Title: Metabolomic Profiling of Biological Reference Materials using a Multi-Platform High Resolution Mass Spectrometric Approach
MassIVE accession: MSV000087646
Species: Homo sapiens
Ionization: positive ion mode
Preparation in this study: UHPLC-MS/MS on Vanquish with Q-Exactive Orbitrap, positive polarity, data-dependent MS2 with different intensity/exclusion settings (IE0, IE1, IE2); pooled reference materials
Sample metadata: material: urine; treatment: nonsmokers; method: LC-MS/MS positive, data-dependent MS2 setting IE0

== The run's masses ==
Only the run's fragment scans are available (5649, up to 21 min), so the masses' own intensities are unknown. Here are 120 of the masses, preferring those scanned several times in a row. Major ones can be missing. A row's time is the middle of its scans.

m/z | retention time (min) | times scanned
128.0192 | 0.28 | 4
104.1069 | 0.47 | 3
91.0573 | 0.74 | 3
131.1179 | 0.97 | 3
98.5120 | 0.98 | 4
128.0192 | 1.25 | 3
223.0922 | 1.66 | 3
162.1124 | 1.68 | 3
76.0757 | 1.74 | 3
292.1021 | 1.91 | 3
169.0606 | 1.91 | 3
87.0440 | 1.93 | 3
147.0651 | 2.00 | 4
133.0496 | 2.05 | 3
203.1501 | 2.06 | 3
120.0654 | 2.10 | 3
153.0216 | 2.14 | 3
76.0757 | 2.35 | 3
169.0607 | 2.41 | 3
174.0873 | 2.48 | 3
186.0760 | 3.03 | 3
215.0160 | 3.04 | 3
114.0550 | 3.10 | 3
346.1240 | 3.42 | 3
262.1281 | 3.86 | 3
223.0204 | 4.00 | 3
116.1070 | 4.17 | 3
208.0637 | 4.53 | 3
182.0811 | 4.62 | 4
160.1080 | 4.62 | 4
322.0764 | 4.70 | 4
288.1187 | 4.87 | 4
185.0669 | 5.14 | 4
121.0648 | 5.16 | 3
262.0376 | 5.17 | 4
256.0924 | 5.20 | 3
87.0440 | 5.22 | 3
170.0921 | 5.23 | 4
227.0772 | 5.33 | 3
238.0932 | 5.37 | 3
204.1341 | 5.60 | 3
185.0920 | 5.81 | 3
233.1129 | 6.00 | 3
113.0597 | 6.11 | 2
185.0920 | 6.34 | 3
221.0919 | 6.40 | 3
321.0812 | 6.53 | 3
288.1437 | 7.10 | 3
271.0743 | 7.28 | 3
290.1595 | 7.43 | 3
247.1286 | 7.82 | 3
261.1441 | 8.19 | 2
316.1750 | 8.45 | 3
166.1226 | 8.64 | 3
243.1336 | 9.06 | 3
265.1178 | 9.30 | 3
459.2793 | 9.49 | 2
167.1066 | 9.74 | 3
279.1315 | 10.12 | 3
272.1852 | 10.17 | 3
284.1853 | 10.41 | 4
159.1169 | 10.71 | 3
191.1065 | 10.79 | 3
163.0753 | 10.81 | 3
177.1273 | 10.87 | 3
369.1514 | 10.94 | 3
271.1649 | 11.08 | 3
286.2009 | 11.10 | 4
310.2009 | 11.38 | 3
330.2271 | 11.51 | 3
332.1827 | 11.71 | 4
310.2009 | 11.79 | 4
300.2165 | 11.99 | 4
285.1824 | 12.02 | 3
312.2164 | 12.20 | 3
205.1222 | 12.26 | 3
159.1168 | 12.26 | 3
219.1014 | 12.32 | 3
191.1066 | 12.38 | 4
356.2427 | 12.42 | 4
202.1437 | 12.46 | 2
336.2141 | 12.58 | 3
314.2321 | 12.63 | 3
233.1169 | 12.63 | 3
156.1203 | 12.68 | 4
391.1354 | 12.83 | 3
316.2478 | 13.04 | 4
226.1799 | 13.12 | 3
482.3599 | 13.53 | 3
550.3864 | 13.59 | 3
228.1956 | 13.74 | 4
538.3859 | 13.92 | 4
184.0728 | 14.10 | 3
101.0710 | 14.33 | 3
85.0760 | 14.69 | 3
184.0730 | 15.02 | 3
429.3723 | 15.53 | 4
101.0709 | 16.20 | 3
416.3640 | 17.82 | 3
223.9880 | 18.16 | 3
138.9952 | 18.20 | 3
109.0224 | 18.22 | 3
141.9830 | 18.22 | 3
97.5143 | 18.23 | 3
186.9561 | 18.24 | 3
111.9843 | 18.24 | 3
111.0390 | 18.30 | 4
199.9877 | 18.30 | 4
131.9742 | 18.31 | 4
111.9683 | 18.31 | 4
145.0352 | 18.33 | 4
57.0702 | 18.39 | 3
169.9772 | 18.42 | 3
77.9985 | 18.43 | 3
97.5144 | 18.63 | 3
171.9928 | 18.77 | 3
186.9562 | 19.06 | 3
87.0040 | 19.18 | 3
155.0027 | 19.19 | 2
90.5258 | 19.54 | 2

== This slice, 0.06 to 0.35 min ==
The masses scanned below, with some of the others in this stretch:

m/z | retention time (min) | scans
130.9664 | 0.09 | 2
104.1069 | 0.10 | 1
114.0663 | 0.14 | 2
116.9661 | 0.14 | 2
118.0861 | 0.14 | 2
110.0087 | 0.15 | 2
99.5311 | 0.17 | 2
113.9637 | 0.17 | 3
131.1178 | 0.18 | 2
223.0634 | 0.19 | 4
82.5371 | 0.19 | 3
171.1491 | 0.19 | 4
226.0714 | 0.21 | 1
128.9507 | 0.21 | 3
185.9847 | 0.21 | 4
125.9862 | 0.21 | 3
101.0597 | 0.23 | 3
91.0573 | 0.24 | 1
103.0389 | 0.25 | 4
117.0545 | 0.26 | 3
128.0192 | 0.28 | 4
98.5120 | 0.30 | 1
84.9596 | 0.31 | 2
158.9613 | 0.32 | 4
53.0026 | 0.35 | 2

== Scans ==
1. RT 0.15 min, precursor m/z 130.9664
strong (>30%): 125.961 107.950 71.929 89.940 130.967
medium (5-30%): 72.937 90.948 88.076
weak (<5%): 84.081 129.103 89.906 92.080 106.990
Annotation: Likely inorganic or metal-containing ion. Estimated probability 0.80.

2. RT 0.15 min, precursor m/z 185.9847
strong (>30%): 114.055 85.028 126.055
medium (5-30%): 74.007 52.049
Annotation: Probably not a sample metabolite as such: iron adduct ion, FeC5H8NO3+. This scan alone may not settle the call. Estimated probability 0.89.

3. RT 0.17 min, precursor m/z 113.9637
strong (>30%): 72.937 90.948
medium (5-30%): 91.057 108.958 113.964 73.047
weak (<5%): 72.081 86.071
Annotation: Probably not a sample metabolite as such: iron adduct ion, FeC2H4NO+. Estimated probability 0.97.

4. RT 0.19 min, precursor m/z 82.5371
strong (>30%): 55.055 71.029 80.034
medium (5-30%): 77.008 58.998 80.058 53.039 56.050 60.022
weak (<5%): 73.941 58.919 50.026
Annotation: No formula scored well. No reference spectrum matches.

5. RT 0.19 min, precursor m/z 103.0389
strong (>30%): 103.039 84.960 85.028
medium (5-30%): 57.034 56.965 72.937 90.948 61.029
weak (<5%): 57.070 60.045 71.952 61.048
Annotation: C4H7O3+; most likely C4H6O3 as [M+H]+. No structure assigned.

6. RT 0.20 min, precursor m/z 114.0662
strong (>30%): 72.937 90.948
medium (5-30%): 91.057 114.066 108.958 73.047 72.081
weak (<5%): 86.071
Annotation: Ion formula probably C4H8N3O+. This spectrum alone may not be enough to confirm it. Much of the strong signal is not assigned to this ion.

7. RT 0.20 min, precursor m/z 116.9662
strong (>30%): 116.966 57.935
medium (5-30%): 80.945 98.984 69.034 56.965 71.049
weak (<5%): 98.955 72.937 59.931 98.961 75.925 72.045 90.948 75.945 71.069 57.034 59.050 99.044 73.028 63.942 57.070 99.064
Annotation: Likely inorganic or metal-containing ion. Estimated probability 0.80.

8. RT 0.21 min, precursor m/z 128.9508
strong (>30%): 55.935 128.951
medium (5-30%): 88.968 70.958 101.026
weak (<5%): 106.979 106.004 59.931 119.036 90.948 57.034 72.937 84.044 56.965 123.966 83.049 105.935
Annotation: Likely inorganic or metal-containing ion. Estimated probability 0.80.

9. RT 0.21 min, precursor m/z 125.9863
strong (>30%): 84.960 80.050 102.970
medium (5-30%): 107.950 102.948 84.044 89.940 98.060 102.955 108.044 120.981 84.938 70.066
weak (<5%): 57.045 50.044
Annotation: Likely inorganic or metal-containing ion. Estimated probability 0.80.

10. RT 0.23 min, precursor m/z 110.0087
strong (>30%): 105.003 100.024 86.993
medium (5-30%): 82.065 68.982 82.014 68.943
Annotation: Probably not a sample metabolite as such: magnesium adduct ion, MgC3H4NO2+. Estimated probability 0.96.

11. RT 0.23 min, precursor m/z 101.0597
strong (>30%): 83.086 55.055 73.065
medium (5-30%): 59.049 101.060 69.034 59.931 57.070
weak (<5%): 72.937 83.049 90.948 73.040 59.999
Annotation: C5H9O2+; most likely C5H8O2 as [M+H]+. No structure assigned. Estimated probability 0.99.
Candidates for C5H8O2 [M+H]+, with the chance of each:
- Methyl methacrylate, C=C(C)C(=O)OC, p=0.20
- Tiglic acid, CC=C(C)C(=O)O, p=0.05
- none of these, p=0.75
Peak assignments:
- 101.060 precursor
- 73.065 C4H9O+
- 69.034 C4H5O+
- 59.049 C3H7O+
- 57.070 C4H9+
- 55.055 C4H7+

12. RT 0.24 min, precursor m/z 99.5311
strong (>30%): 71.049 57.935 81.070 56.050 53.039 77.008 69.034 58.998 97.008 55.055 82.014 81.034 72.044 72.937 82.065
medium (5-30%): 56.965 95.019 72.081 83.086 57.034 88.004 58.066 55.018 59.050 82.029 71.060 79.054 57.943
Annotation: No formula scored well. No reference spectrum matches.

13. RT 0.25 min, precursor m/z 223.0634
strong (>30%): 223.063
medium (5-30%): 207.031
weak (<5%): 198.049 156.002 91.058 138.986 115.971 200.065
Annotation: Likely siloxane background ion. Estimated probability 0.95.

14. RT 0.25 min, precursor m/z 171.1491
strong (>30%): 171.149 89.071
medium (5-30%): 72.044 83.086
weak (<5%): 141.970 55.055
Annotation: C9H19N2O+; most likely C9H18N2O as [M+H]+. No structure assigned. Estimated probability 0.90.
Candidates for C9H18N2O [M+H]+, with the chance of each:
- 3-Cyclohexyl-1,1-dimethylurea, CN(C)C(=O)NC1CCCCC1, p=0.28
- none of these, p=0.72
Peak assignments:
- 171.149 precursor
- 89.071 C3H9N2O+
- 83.086 C6H11+
- 72.044 C3H6NO+

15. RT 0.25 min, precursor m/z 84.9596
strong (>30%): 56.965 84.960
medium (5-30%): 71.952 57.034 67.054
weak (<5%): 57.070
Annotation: Mass differences fit CO to 56.965. No formula scored well. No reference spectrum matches.

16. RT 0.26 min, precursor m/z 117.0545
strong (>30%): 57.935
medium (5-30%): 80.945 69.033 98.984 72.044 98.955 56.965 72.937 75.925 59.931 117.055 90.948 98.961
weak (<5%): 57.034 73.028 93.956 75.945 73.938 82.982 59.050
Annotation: C5H9O3+; most likely C5H8O3 as [M+H]+. No structure assigned.

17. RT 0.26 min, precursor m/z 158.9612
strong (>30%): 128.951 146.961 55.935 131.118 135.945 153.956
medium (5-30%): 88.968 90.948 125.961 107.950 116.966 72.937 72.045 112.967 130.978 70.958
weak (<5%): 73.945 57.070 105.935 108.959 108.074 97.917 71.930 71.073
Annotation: Likely inorganic or metal-containing ion. Estimated probability 0.80.

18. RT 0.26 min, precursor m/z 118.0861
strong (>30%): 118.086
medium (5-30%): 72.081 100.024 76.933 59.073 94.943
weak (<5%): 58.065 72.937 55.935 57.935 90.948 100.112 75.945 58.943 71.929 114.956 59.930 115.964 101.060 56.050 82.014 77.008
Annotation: Composition C5H12NO2+; not identified further.

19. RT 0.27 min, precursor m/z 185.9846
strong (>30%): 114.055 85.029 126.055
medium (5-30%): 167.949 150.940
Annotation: Probably not a sample metabolite as such: iron adduct ion, FeC5H8NO3+. This scan alone may not settle the call. Estimated probability 0.89.

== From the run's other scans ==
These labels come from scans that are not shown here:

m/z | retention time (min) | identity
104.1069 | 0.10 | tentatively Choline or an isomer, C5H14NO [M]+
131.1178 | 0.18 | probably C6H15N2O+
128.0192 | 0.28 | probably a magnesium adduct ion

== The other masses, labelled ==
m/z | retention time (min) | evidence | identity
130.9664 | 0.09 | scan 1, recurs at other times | probably an inorganic or metal-containing ion (perhaps background, or a peak's tail)
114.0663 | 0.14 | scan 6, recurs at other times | tentatively C4H8N3O+ (the spectrum may be mixed) (perhaps background, or a peak's tail)
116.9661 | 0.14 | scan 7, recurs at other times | probably an inorganic or metal-containing ion (perhaps background, or a peak's tail)
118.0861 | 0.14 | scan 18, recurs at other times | probably C5H12NO2+ (perhaps background, or a peak's tail)
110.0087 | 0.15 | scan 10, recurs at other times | probably a magnesium adduct ion (perhaps background, or a peak's tail)
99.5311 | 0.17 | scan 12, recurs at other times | unassigned (perhaps background, or a peak's tail)
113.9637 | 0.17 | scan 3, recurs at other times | probably an iron adduct ion (perhaps background, or a peak's tail)
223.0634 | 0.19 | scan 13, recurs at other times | probably a siloxane background ion (perhaps background, or a peak's tail)
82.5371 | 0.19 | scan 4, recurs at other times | unassigned (perhaps background, or a peak's tail)
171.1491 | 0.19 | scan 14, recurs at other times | probably C9H18N2O [M+H]+ (perhaps background, or a peak's tail)
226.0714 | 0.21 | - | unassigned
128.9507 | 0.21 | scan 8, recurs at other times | probably an inorganic or metal-containing ion (perhaps background, or a peak's tail)
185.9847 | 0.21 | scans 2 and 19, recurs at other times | probably an iron adduct ion (perhaps background, or a peak's tail)
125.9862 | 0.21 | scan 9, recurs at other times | probably an inorganic or metal-containing ion (perhaps background, or a peak's tail)
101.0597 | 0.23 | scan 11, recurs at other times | probably C5H8O2 [M+H]+ (perhaps background, or a peak's tail)
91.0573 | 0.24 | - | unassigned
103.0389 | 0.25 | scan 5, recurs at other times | probably C4H6O3 [M+H]+ (perhaps background, or a peak's tail)
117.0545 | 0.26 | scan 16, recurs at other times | probably C5H8O3 [M+H]+ (perhaps background, or a peak's tail)
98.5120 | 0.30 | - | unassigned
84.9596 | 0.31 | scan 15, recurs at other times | unassigned (perhaps background, or a peak's tail)
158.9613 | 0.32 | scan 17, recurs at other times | probably an inorganic or metal-containing ion (perhaps background, or a peak's tail)
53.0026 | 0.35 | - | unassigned